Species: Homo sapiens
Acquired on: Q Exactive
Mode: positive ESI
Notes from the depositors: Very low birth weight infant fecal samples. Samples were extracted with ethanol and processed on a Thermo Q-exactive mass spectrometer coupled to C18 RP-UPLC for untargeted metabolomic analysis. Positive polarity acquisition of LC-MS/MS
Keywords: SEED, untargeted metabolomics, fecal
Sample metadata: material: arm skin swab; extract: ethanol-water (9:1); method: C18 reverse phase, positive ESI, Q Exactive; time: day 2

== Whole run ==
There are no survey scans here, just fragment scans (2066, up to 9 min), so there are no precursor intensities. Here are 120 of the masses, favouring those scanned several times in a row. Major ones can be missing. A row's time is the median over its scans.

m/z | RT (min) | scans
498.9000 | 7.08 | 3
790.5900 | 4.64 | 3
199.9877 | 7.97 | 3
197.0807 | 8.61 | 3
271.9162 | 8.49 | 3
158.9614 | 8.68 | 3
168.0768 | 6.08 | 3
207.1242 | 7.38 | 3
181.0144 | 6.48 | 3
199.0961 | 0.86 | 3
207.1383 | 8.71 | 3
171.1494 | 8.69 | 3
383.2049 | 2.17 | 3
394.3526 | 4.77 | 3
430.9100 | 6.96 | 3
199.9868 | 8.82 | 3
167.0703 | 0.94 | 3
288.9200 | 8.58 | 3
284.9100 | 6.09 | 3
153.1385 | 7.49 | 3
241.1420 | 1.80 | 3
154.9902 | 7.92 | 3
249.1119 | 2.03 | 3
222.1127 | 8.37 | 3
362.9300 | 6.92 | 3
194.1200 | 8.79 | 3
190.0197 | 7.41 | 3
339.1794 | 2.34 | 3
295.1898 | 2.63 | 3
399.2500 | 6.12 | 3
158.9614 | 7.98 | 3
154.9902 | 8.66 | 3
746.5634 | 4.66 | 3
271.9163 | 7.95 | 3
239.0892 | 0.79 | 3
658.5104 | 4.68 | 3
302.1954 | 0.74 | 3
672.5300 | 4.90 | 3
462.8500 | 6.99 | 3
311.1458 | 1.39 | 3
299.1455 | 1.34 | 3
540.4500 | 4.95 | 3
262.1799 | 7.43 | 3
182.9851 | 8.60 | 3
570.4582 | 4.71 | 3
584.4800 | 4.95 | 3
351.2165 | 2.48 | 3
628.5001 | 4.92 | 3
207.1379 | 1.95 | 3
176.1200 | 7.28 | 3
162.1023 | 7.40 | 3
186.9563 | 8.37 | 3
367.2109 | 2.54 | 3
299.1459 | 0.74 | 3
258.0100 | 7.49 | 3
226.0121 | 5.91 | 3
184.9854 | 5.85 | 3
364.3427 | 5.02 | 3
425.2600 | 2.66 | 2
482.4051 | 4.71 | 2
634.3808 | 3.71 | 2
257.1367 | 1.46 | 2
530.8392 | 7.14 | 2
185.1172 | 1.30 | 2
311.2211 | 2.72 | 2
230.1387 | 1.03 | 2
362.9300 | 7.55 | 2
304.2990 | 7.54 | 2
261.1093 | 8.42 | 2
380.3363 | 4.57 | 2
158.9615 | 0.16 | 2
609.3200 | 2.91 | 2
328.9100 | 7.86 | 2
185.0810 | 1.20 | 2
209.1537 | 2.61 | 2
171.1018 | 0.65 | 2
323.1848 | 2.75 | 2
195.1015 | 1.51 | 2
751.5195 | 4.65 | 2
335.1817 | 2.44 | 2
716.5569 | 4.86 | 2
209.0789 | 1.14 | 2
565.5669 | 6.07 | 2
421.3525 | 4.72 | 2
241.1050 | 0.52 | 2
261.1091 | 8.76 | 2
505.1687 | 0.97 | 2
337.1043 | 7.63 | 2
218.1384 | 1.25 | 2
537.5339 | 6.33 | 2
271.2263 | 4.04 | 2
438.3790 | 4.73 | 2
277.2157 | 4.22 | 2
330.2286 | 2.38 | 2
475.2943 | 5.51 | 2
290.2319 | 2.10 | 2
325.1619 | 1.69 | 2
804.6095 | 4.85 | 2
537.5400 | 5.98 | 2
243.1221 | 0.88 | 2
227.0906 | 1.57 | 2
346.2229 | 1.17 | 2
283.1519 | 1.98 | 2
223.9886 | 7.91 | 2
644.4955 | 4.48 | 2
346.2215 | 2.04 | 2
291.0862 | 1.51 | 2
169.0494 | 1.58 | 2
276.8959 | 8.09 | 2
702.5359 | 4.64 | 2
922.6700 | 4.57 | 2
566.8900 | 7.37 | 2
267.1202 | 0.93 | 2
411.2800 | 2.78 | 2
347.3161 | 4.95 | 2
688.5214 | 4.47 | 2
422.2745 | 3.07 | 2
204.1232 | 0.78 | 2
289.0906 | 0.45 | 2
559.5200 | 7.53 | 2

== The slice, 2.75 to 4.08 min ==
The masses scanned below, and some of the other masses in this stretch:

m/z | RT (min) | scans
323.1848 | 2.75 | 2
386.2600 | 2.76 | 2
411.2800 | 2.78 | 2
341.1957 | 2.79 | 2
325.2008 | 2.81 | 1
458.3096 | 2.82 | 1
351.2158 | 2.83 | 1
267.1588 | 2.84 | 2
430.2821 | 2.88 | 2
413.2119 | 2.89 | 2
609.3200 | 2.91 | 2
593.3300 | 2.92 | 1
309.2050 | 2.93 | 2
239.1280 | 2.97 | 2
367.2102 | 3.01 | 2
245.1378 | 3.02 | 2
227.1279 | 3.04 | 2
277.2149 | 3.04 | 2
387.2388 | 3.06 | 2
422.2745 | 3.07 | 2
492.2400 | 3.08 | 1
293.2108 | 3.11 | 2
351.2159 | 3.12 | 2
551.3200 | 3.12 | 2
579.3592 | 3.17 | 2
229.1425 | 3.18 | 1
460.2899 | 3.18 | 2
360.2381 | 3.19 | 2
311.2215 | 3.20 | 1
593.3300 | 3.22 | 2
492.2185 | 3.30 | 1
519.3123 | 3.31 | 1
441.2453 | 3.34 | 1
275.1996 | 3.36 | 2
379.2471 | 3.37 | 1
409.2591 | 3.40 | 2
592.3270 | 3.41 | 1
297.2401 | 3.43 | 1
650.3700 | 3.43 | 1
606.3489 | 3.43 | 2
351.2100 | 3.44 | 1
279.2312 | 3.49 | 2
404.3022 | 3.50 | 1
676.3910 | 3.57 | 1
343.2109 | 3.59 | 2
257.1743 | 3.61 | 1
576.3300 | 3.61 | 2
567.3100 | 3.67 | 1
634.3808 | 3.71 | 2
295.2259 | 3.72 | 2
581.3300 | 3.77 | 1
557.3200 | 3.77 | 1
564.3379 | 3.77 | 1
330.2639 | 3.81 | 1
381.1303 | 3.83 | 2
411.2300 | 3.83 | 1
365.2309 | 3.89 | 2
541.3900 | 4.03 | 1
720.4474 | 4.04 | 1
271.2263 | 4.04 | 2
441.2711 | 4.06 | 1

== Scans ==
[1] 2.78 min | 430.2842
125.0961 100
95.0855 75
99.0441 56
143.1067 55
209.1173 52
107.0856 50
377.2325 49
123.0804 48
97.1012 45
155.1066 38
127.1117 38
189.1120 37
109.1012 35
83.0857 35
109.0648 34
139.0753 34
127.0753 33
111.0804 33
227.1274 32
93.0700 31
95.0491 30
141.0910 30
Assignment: Fragments with one fitting formula: 109.1012 C8H13+, 107.0856 C8H11+, 97.1012 C7H13+, 95.0855 C7H11+, 83.0857 C6H11+. No formula scored well. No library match.

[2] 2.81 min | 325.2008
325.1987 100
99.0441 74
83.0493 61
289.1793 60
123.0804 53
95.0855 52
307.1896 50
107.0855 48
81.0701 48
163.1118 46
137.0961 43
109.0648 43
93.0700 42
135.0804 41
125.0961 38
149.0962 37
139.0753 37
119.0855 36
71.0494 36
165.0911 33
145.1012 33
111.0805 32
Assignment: Composition C18H29O5+; not identified further.

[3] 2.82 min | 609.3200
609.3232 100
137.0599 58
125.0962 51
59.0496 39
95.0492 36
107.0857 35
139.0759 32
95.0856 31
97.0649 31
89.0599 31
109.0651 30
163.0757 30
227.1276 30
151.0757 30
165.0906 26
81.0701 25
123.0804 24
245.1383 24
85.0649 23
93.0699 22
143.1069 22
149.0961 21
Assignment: Fragments with one fitting formula: 109.0651 C7H9O+, 107.0857 C8H11+, 95.0856 C7H11+, 89.0599 C4H9O2+, 59.0496 C3H7O+. Often a marker: 89.0599 (polyethylene glycol unit); isomers are possible. Ranked ion formulas (unconfirmed): C32H50O9P+ 0.19. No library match.

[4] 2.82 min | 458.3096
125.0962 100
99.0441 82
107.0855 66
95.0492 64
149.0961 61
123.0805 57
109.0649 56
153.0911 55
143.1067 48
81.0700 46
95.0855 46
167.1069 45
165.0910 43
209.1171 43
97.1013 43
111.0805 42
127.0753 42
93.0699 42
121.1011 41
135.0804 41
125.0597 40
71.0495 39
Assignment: Fragments with one fitting formula: 107.0855 C8H11+, 97.1013 C7H13+, 95.0855 C7H11+, 93.0699 C7H9+, 81.0700 C6H9+. Ranked ion formulas (unconfirmed): C24H44NO7+ 0.33. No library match.

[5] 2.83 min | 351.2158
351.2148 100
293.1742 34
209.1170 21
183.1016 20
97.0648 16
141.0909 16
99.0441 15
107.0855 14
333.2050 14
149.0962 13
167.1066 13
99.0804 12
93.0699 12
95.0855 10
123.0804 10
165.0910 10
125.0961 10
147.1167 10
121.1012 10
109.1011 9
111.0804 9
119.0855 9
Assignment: Losses from the precursor: H2O to 333.2050. Composition C20H31O5+; not identified further. A better scan would help confirm this.

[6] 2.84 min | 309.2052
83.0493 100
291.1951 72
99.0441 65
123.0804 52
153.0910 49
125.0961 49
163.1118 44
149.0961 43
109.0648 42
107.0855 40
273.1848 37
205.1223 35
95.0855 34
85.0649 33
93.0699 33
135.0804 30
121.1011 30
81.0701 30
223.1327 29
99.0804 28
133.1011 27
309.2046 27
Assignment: Peaks explained: 291.1951 C18H27O3+, 163.1118 C11H15O+, 153.0910 C9H13O2+, 149.0961 C10H13O+, 99.0441 C5H7O2+, 83.0493 C5H7O+. Composition C18H29O4+; not identified further.

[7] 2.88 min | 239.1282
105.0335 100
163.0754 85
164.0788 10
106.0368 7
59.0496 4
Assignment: Likely formula C13H18O4 ([M+H]+, ion C13H19O4+). Likely class: Benzene and substituted derivatives.

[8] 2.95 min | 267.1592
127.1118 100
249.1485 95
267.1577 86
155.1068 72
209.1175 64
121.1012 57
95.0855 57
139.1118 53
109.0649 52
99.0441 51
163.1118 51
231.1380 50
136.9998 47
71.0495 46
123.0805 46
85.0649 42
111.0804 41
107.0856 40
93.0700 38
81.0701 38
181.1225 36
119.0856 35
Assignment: Composition C15H23O4+; not identified further.

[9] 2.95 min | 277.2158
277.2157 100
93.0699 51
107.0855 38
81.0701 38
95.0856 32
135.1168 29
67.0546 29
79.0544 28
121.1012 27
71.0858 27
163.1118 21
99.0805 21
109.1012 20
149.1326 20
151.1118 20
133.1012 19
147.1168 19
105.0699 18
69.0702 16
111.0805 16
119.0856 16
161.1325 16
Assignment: Assigned product ions: 107.0855 C8H11+, 93.0699 C7H9+. Composition C18H29O2+; not identified further.

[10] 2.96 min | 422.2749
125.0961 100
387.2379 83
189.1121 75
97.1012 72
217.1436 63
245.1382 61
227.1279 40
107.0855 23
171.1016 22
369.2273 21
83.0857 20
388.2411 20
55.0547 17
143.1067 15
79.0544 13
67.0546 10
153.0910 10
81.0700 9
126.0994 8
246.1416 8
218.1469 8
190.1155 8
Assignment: Losses from the precursor: H2O + NH3 to 387.2379. Best ion formula, uncertain: C20H40NO8+.

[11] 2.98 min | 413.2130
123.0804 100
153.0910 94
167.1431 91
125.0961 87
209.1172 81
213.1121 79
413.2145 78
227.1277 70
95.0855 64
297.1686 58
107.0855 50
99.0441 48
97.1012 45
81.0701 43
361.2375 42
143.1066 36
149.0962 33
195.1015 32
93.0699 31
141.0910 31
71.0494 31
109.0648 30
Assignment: Best ion formula, uncertain: C19H34NaO8+. A better scan would help confirm this.

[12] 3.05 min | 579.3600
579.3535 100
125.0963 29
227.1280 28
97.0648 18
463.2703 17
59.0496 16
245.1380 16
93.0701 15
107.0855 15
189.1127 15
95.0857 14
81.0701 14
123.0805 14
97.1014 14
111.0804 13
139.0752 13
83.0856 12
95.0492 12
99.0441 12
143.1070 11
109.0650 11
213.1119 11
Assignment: Fragments with one fitting formula: 107.0855 C8H11+, 95.0857 C7H11+, 93.0701 C7H9+, 81.0701 C6H9+, 59.0496 C3H7O+. No formula scored well. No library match.

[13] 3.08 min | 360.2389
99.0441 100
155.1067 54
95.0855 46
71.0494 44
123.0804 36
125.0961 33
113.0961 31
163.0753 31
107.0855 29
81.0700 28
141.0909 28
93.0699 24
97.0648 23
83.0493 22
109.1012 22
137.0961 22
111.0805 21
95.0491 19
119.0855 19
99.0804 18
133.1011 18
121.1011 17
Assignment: Fragment formulas: 163.0753 C10H11O2+, 155.1067 C9H15O2+, 113.0961 C7H13O+, 99.0441 C5H7O2+, 95.0855 C7H11+, 71.0494 C4H7O+. Likely formula C18H30O6 ([M+NH4]+, ion C18H34NO6+).

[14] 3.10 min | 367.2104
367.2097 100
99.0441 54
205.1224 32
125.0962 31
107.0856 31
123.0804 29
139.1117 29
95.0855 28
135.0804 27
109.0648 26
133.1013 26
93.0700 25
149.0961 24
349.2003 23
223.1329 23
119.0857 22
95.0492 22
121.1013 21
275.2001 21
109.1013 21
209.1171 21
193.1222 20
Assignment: Losses from the precursor: H2O to 349.2003. Assigned ions: 205.1224 C13H17O2+, 139.1117 C9H15O+, 109.0648 C7H9O+, 107.0856 C8H11+, 99.0441 C5H7O2+, 95.0855 C7H11+. Best ion formula, uncertain: C20H31O6+.

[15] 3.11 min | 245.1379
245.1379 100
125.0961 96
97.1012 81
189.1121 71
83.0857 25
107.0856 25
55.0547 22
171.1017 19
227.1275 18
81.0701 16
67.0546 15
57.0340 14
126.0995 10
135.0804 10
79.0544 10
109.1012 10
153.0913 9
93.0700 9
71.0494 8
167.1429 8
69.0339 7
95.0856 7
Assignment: Assigned product ions: 189.1121 C9H17O4+, 97.1012 C7H13+, 83.0857 C6H11+. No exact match. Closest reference: Diethyl 2-methyl-3-oxosuccinate, CCOC(=O)C(=O)C(C)C(=O)OCC ([M+H]+ 203.0914), shifted by +42.0470 (+C3H6). Formula C12H20O5, [M+H]+. The formula is firmer than the structure.

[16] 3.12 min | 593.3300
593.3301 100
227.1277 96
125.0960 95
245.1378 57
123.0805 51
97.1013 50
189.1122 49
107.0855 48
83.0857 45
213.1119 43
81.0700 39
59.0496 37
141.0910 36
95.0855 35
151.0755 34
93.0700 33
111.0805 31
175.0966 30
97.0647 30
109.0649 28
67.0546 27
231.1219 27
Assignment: Best ion formula, uncertain: C30H50NaO10+. Another ion of the same compound would help confirm this.

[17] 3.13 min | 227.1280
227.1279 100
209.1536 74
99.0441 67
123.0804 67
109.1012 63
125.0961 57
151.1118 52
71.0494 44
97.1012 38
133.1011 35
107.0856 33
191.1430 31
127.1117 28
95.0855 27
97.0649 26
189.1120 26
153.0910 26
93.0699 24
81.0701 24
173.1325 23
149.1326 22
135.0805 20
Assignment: Losses from the precursor: C5H8O4 to 95.0855, C6H10O4 to 81.0701. Composition C12H19O4+; not identified further.

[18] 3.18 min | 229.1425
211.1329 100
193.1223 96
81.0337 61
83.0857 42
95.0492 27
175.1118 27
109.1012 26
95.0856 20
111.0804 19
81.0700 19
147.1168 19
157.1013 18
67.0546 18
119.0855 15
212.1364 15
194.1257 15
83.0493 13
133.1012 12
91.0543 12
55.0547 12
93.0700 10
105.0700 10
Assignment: Composition C12H21O4+; not identified further.

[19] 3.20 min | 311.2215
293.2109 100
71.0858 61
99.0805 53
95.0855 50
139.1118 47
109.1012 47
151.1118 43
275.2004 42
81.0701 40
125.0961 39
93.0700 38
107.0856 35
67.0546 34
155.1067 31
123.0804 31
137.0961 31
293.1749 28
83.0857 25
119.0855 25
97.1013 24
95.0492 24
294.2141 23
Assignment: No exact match. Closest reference: FA 18:3;O ([M+H]+ 295.2268), shifted by +15.9949 (+O). That gives C18H30O4 ([M+H]+). The formula is firmer than the structure.

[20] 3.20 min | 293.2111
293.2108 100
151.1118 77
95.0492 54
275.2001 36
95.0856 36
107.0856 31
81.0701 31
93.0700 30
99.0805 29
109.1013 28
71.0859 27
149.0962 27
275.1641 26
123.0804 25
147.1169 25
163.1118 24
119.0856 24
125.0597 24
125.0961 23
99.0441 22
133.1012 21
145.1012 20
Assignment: Assigned ions: 151.1118 C10H15O+, 95.0492 C6H7O+. Composition C18H29O3+; not identified further.

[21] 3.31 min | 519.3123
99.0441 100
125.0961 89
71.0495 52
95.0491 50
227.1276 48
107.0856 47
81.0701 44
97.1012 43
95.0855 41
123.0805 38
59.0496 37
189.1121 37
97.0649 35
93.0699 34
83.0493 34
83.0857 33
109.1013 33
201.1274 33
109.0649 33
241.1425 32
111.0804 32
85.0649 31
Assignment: Fragments with one fitting formula: 107.0856 C8H11+, 97.1012 C7H13+, 95.0855 C7H11+, 81.0701 C6H9+, 71.0495 C4H7O+. Ranked ion formulas (unconfirmed): C33H43O5+ 0.19. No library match.

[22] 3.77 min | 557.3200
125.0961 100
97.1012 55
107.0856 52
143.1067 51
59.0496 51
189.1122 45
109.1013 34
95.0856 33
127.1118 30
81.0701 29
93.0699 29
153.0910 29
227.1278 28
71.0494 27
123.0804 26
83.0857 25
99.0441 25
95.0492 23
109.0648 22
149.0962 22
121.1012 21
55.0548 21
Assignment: Fragments with one fitting formula: 109.1013 C8H13+, 107.0856 C8H11+, 97.1012 C7H13+, 95.0856 C7H11+, 59.0496 C3H7O+. No formula scored well. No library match.

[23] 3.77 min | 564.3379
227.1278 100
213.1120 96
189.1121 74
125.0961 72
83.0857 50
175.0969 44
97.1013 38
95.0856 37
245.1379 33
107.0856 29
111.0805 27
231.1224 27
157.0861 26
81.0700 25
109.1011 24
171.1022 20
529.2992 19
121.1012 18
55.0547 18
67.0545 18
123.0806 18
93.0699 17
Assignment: Losses from the precursor: H2O + NH3 to 529.2992. Fragments with one fitting formula: 107.0856 C8H11+, 97.1013 C7H13+, 95.0856 C7H11+, 83.0857 C6H11+, 81.0700 C6H9+. Ranked ion formulas (unconfirmed): C27H50NO11+ 0.30. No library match. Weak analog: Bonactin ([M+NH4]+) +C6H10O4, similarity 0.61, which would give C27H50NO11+.

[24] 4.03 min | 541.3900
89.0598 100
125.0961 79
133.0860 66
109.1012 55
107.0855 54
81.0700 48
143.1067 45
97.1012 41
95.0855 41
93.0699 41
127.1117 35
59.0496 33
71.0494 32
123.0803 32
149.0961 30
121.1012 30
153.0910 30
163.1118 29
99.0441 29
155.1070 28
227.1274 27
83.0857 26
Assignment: Fragments with one fitting formula: 109.1012 C8H13+, 107.0855 C8H11+, 97.1012 C7H13+, 89.0598 C4H9O2+, 81.0700 C6H9+. Often a marker: 89.0598 (polyethylene glycol unit); isomers are possible. No formula scored well. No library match. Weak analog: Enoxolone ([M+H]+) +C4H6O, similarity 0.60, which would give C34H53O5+.

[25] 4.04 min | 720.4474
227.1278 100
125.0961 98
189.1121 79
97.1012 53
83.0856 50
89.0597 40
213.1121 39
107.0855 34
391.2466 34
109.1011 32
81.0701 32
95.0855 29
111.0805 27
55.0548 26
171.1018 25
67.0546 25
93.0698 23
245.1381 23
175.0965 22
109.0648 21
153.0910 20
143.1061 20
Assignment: Fragments with one fitting formula: 109.1011 C8H13+, 107.0855 C8H11+, 97.1012 C7H13+, 89.0597 C4H9O2+, 83.0856 C6H11+. Often a marker: 89.0597 (polyethylene glycol unit); isomers are possible. No formula scored well. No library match.

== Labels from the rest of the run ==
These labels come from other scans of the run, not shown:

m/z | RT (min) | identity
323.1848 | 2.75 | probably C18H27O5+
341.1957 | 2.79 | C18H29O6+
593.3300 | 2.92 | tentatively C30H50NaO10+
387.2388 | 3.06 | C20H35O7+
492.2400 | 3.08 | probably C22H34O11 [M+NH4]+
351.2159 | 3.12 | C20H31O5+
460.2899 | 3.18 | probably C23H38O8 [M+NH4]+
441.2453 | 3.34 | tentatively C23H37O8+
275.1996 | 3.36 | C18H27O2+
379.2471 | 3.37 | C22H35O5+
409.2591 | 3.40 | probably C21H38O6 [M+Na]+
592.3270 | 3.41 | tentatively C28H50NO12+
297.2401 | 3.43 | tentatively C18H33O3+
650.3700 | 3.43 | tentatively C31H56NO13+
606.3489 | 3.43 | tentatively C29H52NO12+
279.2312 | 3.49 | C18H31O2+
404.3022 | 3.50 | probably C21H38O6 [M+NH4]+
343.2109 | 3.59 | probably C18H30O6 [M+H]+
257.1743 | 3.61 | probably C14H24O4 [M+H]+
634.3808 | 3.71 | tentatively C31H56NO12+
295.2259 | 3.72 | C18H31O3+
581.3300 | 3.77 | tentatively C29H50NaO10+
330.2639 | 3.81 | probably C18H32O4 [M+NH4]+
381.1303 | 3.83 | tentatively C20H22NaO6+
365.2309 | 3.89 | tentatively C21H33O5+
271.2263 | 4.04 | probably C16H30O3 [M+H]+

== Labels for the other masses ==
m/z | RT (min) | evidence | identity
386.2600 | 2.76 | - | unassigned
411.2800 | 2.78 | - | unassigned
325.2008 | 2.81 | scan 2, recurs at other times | C18H29O5+ (perhaps background, or a peak's tail)
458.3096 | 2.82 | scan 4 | unassigned
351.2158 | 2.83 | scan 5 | probably C20H31O5+
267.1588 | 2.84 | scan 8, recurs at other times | C15H23O4+ (perhaps background, or a peak's tail)
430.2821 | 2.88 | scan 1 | unassigned
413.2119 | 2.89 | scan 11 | tentatively C19H34NaO8+
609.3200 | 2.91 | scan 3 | unassigned
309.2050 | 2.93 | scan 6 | C18H29O4+
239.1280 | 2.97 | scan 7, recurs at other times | probably C13H18O4 [M+H]+ (perhaps background, or a peak's tail)
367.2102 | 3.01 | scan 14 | tentatively C20H31O6+
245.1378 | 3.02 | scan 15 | probably C12H20O5 [M+H]+
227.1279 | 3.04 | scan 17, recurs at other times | C12H19O4+ (perhaps background, or a peak's tail)
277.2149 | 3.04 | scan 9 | C18H29O2+
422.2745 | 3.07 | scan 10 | tentatively C20H40NO8+
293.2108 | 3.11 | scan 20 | C18H29O3+
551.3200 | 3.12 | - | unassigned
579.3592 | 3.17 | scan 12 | unassigned
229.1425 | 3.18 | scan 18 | C12H21O4+
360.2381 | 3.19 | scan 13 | probably C18H30O6 [M+NH4]+
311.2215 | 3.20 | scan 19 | probably C18H30O4 [M+H]+
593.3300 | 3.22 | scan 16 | tentatively C30H50NaO10+
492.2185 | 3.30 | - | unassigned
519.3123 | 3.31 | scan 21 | unassigned
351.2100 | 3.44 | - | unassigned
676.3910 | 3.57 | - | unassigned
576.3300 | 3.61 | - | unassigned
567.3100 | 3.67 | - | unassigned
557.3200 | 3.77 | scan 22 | unassigned
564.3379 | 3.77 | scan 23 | unassigned
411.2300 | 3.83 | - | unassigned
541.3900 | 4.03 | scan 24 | unassigned
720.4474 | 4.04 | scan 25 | unassigned
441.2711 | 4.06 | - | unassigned